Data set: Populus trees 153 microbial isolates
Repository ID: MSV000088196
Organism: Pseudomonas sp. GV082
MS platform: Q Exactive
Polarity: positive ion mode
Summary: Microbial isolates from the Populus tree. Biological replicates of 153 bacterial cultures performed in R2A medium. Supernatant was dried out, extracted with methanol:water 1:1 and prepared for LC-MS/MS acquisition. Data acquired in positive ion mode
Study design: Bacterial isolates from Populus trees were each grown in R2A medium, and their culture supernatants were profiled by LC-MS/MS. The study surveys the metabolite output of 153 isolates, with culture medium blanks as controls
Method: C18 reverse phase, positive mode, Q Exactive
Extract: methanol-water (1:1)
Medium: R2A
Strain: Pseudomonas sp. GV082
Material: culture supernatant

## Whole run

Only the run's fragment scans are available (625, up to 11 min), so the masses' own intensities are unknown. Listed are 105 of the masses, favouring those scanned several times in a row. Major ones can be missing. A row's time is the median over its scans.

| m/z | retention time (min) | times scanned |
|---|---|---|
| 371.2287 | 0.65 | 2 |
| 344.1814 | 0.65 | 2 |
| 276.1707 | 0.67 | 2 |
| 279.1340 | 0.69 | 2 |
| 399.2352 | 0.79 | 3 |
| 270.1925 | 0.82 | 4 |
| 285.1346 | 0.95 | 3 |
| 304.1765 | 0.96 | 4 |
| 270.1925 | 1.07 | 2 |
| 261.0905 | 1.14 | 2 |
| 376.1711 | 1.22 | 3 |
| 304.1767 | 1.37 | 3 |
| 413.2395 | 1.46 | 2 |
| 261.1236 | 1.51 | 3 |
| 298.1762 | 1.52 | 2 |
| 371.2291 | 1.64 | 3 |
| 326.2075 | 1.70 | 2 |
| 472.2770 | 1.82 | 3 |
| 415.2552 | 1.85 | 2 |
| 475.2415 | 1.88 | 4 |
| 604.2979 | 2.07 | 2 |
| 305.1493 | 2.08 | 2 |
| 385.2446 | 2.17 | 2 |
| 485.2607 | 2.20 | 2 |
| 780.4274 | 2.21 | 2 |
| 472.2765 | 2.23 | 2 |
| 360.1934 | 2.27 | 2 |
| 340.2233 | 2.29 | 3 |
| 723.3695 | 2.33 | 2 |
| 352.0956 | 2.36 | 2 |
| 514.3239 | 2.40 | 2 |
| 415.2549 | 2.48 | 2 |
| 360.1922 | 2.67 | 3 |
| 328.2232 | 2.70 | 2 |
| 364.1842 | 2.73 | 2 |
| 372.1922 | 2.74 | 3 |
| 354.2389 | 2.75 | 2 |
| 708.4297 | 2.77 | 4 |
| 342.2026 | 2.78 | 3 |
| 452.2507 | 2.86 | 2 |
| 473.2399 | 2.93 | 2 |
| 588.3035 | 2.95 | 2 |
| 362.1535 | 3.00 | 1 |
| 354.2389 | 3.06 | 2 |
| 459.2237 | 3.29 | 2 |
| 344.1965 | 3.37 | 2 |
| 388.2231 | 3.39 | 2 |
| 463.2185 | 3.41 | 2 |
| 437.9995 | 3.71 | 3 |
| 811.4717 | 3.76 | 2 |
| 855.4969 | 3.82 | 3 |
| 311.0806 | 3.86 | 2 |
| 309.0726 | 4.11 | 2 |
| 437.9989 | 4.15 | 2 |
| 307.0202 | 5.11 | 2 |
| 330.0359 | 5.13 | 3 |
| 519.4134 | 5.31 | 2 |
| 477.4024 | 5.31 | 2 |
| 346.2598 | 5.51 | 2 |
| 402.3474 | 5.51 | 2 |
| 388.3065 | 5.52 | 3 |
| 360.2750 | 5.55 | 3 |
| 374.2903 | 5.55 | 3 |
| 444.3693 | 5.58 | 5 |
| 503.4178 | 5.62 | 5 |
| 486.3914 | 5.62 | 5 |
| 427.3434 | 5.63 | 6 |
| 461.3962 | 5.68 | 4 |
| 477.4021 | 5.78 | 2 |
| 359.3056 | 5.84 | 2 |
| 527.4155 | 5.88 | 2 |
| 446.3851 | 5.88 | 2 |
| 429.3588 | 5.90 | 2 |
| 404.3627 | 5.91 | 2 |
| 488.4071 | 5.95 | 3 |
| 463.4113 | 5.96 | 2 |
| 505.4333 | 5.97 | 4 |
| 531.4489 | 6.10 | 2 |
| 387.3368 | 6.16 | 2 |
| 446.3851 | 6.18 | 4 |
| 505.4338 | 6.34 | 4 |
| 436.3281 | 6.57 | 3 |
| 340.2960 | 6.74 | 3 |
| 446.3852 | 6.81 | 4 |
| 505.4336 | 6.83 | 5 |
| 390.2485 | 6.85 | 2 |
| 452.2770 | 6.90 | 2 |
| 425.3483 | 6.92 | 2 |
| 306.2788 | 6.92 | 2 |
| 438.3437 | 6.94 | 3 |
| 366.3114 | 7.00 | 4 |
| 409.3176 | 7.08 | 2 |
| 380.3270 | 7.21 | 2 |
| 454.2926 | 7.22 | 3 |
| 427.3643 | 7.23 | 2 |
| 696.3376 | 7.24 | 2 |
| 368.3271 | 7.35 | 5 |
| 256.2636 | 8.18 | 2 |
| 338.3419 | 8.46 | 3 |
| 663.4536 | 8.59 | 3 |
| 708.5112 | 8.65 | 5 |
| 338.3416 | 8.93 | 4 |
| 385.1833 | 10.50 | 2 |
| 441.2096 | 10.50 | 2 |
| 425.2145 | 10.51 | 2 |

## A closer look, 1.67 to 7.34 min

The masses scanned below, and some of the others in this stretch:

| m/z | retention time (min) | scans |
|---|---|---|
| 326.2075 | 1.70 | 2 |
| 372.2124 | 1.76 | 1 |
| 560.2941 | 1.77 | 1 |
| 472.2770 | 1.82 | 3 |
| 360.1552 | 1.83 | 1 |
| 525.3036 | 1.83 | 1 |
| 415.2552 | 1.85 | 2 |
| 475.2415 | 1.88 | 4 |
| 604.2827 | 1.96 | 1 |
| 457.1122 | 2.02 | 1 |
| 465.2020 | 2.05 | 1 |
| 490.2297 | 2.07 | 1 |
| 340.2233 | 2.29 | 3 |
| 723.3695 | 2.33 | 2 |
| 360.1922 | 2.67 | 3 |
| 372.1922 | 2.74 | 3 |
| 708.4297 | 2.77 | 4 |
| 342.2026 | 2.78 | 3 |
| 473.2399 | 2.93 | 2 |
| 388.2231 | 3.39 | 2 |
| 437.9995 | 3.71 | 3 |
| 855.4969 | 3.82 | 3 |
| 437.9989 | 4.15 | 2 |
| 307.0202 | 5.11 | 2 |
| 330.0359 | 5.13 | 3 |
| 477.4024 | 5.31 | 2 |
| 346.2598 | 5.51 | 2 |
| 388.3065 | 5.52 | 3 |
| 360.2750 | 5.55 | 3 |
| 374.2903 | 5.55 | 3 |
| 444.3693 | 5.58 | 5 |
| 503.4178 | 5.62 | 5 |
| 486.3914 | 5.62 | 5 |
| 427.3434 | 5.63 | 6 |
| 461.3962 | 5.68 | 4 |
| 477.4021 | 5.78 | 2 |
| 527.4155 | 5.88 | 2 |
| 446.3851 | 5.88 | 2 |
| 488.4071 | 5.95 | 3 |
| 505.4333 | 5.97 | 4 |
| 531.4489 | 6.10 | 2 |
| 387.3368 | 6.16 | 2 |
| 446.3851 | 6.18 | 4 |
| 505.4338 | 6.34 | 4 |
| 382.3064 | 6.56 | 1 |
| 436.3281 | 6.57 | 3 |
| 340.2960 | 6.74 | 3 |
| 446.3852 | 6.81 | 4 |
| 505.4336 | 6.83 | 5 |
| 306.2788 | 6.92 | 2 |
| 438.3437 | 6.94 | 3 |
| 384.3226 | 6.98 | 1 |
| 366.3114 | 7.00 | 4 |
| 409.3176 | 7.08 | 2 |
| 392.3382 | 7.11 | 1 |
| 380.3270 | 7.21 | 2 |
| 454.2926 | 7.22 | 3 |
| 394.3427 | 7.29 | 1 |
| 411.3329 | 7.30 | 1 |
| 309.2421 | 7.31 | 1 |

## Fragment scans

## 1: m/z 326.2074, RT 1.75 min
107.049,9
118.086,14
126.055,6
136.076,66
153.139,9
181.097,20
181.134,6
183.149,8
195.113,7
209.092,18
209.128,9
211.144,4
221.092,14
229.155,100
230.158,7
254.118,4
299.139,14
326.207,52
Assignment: C16H28N3O4+; most likely C16H27N3O4 as [M+H]+. No structure assigned. Confidence 1.00.

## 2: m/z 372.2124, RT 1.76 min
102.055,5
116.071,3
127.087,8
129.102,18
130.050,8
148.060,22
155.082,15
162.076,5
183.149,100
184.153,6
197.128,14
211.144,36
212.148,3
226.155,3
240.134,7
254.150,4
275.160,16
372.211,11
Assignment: C17H30N3O6+; most likely C17H29N3O6 as [M+H]+. No structure assigned. Confidence 0.99.

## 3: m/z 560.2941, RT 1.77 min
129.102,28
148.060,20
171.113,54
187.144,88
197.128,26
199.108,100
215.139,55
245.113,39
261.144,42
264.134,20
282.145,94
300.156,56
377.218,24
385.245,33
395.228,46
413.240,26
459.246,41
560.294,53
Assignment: Fragments: 282.145 C13H20N3O4+, 199.108 C9H15N2O3+, 187.144 C9H19N2O2+. C24H42N5O10+; most likely C24H41N5O10 as [M+H]+. No structure assigned. Confidence 0.98. Class: Polypeptides.

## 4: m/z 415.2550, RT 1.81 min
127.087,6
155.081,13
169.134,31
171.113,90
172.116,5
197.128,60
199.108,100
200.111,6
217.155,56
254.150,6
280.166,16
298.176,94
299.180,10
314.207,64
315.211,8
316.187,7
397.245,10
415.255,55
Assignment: Assigned ions: 314.207 C15H28N3O4+, 298.176 C14H24N3O4+, 217.155 C10H21N2O3+, 199.108 C9H15N2O3+, 197.128 C10H17N2O2+, 171.113 C8H15N2O2+. C19H35N4O6+; most likely C19H34N4O6 as [M+H]+. No structure assigned. Confidence 1.00. Class: Polypeptides.
Ranked candidates for C19H34N4O6 [M+H]+:
  CC(C)C(NC(=O)C(NC(=O)C1CCCN1C(=O)C(N)C(C)O)C(C)C)C(=O)O (in silico), p=0.18
  not listed, p=0.82

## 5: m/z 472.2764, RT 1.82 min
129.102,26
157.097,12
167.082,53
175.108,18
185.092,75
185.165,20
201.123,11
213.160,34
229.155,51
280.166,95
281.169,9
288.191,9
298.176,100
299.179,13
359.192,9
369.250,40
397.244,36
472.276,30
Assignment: C21H38N5O7+; most likely C21H37N5O7 as [M+H]+. No structure assigned. Confidence 0.96.

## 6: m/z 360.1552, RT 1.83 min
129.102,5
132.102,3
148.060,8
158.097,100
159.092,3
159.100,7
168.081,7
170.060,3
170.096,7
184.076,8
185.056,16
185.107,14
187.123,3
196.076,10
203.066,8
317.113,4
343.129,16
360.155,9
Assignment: C18H22N3O5+; most likely C18H21N3O5 as [M+H]+. No structure assigned. Confidence 1.00.
Ranked candidates for C18H21N3O5 [M+H]+:
  CC1NC(C(=O)NC(CCC(=O)O)C(=O)O)Cc2c1[nH]c1ccccc21 (in silico), p=0.14
  not listed, p=0.86

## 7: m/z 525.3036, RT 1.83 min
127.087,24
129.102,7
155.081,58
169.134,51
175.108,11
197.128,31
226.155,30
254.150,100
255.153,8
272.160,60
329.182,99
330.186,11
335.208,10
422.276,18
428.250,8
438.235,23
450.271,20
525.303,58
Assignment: C24H41N6O7+; most likely C24H40N6O7 as [M+H]+. No structure assigned. Confidence 0.90. Class: Polypeptides.
Ranked candidates for C24H40N6O7 [M+H]+:
  CC(C)C(NC(=O)C1CCCN1)C(=O)NCC(=O)N1CCCC1C(=O)NC(C(=O)NCC(=O)O)C(C)C (in silico), p=0.21
  not listed, p=0.79

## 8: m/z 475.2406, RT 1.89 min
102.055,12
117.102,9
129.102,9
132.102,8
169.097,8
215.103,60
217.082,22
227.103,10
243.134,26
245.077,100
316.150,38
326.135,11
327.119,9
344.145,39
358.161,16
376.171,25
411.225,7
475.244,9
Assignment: Fragments: 344.145 C14H22N3O7+, 245.077 C9H13N2O6+, 215.103 C9H15N2O4+. C20H35N4O9+; most likely C20H34N4O9 as [M+H]+. No structure assigned. Confidence 0.99. Class: Polypeptides.

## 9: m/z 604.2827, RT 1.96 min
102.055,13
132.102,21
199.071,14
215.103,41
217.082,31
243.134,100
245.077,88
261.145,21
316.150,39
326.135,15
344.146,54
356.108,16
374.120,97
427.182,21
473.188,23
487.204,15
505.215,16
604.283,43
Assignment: Assigned product ions: 374.120 C14H20N3O9+, 243.134 C11H19N2O4+. C25H42N5O12+; most likely C25H41N5O12 as [M+H]+. No structure assigned. Confidence 1.00. Class: Carboxylic acids and derivatives.

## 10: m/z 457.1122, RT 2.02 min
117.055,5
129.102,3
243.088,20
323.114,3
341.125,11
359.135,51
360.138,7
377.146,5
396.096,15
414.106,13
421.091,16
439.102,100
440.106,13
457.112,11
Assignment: C17H21N4O9P, [M+H]+: flavin mononucleotide or an isomer (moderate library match). c1(=O)nc(O)c2nc3cc(C)c(C)cc3n(CC(O)C(O)C(O)COP(=O)(O)O)c-2n1. Compound class: Nucleosides, nucleotides, and analogues / Flavin nucleotides.

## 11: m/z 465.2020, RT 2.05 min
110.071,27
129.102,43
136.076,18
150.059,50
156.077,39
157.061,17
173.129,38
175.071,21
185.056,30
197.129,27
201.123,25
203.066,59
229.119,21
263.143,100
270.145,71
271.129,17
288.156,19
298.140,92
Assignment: C18H33N4O8S+; most likely C18H32N4O8S as [M+H]+. No structure assigned. Confidence 0.99. Class: Polypeptides.

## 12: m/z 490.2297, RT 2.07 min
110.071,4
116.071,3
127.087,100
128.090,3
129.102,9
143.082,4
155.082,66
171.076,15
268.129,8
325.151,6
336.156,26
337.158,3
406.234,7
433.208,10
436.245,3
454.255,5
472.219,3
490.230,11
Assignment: C23H32N5O7+; most likely C23H31N5O7 as [M+H]+. No structure assigned. Confidence 0.99. Class: Polypeptides.
Ranked candidates for C23H31N5O7 [M+H]+:
  NCC(=O)N1CCCC1C(=O)N1CC(O)CC1C(=O)NCC(=O)NC(Cc1ccccc1)C(=O)O (in silico), p=0.19
  not listed, p=0.81

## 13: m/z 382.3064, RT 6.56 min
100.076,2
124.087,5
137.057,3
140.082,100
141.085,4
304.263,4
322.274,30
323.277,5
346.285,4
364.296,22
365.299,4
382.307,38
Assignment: Ion formula C21H40N3O3+; adduct and structure open. Confidence 0.99.

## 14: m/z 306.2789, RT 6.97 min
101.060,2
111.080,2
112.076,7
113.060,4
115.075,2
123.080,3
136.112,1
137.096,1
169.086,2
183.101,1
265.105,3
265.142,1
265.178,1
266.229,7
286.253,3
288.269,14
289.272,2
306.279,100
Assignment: Ion formula C20H36NO+; adduct and structure open. Confidence 0.98.

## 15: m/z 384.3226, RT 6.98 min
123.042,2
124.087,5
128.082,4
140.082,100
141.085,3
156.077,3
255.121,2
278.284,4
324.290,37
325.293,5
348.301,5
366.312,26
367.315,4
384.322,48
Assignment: Ion formula probably C21H42N3O3+. This ion alone may not settle the call. Confidence 0.82.

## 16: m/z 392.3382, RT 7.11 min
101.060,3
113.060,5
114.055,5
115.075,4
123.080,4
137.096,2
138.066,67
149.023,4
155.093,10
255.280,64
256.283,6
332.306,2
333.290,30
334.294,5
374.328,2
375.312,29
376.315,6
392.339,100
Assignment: Ion formula C22H42N5O+; adduct and structure open. Confidence 0.94.

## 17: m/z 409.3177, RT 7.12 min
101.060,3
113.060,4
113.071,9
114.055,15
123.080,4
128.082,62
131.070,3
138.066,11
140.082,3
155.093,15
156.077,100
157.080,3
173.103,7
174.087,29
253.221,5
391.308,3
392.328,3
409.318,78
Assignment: Fragments: 174.087 C6H12N3O3+, 156.077 C6H10N3O2+, 128.082 C5H10N3O+. C22H41N4O3+ fits the precursor's mass; [M+H]+ of C22H40N4O3. Structure not assigned.

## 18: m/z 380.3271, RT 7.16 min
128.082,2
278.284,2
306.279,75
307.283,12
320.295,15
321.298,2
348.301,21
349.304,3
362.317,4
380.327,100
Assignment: Peaks explained: 348.301 C21H38N3O+, 306.279 C20H36NO+. C22H42N3O2+; most likely C22H41N3O2 as [M+H]+. No structure assigned. Confidence 0.76.

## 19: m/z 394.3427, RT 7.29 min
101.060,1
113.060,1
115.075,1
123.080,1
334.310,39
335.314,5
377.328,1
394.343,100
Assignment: Ion formula probably C23H44N3O2+. Confidence 0.79.
Ranked candidates for C23H43N3O2 [M+H]+:
  CCCCCCCCC(CCCC(=CC(=O)O)CN=C(N)N)C1CCCCC1, p=0.20
  not listed, p=0.80

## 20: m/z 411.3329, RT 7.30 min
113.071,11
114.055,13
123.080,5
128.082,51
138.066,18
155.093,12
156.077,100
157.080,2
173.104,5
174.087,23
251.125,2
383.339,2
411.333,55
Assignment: Ion formula probably C22H43N4O3+. Confidence 0.53.

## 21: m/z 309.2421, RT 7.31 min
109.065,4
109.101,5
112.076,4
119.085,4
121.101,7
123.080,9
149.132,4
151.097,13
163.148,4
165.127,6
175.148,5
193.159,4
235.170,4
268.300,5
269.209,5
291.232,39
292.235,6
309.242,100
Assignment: C19H33O3+; most likely C19H32O3 as [M+H]+. No structure assigned. Confidence 0.96.

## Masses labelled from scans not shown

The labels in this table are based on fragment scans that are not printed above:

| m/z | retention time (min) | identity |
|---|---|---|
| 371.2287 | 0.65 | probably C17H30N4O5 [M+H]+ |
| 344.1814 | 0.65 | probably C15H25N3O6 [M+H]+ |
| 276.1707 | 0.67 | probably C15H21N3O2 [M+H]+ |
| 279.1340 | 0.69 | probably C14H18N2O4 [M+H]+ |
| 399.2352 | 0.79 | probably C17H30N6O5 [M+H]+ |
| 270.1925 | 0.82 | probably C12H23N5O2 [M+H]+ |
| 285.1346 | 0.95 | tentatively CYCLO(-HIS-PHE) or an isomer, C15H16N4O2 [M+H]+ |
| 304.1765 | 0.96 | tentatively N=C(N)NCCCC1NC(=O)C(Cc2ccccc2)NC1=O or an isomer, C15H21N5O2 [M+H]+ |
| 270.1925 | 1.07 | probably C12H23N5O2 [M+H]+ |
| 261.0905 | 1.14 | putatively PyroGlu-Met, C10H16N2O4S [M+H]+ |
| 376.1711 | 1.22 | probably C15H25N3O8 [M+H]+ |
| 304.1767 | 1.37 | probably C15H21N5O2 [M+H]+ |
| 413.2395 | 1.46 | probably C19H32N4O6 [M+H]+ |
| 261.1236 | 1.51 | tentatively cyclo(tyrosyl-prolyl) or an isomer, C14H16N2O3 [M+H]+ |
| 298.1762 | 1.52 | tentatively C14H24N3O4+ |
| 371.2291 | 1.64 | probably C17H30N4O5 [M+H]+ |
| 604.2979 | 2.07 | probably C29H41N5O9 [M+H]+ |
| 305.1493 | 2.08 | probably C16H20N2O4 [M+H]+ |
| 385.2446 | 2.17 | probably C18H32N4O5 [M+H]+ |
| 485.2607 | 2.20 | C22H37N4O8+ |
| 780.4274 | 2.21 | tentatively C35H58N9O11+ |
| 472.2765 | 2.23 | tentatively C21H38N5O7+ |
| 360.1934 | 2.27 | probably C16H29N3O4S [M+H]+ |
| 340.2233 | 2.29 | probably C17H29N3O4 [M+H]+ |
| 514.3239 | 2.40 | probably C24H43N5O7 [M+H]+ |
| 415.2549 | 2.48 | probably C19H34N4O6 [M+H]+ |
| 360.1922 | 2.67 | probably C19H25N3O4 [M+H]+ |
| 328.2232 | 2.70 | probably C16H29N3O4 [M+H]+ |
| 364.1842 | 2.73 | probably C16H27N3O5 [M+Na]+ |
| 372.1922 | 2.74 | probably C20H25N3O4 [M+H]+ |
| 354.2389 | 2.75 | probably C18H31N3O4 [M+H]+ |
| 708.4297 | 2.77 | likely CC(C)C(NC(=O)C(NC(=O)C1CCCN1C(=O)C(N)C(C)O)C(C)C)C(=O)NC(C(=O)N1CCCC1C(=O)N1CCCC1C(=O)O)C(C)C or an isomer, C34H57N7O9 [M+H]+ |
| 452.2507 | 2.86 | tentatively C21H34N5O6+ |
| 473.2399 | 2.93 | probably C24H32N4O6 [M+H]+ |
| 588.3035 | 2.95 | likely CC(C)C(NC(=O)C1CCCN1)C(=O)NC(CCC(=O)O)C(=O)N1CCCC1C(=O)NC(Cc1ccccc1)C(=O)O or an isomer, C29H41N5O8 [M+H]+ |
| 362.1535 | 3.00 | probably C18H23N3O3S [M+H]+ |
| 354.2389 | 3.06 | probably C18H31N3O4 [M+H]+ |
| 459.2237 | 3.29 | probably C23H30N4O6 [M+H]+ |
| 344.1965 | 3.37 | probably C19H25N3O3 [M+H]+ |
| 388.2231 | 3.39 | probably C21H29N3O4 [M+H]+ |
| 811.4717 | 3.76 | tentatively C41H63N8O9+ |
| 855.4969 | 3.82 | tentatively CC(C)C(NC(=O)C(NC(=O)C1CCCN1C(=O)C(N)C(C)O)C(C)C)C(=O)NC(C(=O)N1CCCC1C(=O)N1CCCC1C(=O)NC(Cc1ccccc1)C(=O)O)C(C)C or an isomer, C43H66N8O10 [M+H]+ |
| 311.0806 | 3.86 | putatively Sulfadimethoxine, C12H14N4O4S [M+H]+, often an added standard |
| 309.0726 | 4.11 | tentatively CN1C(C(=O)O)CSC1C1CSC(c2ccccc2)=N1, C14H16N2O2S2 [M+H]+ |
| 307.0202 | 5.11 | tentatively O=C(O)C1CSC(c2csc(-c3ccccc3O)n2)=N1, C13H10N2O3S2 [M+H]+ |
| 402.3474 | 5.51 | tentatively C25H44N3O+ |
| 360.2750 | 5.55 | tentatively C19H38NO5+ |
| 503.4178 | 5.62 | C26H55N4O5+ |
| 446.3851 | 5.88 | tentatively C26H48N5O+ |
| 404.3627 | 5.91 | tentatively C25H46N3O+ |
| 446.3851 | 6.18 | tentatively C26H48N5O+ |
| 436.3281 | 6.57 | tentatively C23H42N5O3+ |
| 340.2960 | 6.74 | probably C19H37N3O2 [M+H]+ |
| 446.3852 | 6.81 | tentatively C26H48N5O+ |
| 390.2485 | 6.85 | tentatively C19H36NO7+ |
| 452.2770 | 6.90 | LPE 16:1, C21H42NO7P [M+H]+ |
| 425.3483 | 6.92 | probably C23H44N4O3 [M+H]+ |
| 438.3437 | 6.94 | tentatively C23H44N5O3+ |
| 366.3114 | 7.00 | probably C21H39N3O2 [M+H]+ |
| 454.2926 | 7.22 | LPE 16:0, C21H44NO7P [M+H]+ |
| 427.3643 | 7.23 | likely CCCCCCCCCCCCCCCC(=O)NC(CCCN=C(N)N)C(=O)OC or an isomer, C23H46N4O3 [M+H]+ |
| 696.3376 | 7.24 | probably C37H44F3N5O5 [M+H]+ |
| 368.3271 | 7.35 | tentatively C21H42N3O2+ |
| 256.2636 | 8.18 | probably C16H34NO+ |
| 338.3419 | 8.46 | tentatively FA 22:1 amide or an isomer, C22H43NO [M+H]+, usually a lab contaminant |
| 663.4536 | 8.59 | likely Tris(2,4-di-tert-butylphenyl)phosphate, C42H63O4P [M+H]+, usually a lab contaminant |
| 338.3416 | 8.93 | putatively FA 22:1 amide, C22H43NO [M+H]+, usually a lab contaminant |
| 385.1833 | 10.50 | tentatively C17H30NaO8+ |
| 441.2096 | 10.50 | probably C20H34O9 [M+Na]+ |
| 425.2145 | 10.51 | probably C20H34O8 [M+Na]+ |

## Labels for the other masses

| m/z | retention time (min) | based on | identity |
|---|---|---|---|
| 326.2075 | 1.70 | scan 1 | probably C16H27N3O4 [M+H]+ |
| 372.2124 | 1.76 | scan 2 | probably C17H29N3O6 [M+H]+ |
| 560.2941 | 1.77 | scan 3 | probably C24H41N5O10 [M+H]+ |
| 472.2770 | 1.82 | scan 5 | probably C21H37N5O7 [M+H]+ |
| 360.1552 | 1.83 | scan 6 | probably C18H21N3O5 [M+H]+ |
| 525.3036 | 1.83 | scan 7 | probably C24H40N6O7 [M+H]+ |
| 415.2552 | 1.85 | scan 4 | probably C19H34N4O6 [M+H]+ |
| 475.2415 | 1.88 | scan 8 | probably C20H34N4O9 [M+H]+ |
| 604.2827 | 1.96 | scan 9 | probably C25H41N5O12 [M+H]+ |
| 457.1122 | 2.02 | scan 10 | tentatively flavin mononucleotide or an isomer, C17H21N4O9P [M+H]+ |
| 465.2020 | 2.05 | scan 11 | probably C18H32N4O8S [M+H]+ |
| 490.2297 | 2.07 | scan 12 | probably C23H31N5O7 [M+H]+ |
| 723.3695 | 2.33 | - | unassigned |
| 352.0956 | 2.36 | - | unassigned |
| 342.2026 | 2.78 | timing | probably [M+H]+ of the molecule that gives 364.1842 (C16H27N3O5) |
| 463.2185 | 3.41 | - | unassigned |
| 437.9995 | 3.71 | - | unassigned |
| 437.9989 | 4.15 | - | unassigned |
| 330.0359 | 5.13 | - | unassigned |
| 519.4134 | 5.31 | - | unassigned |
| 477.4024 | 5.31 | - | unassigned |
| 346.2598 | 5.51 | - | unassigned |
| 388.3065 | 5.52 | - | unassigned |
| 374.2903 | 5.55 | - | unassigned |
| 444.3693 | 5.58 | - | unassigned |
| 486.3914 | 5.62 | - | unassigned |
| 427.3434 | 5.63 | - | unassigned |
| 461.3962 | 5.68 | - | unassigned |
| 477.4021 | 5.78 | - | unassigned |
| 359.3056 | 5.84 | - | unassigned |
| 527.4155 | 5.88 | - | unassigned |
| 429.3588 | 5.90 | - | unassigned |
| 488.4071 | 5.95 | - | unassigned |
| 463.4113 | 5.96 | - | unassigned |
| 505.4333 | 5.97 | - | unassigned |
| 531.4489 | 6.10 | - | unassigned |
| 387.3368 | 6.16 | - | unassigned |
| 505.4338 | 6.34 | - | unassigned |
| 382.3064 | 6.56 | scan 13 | C21H40N3O3+ |
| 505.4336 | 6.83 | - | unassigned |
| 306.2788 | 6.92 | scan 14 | C20H36NO+ |
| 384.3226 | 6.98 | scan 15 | tentatively C21H42N3O3+ |
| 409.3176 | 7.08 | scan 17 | probably C22H40N4O3 [M+H]+ |
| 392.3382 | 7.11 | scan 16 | C22H42N5O+ |
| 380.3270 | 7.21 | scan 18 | probably C22H41N3O2 [M+H]+ |
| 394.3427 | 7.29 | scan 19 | tentatively C23H44N3O2+ |
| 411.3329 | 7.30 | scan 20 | tentatively C22H43N4O3+ |
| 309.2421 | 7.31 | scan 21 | probably C19H32O3 [M+H]+ |
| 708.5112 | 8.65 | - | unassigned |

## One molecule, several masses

- At 2.73 min, 2 masses probably come from one molecule, C16H27N3O5: 364.1842 [M+Na]+ and 342.2026 [M+H]+.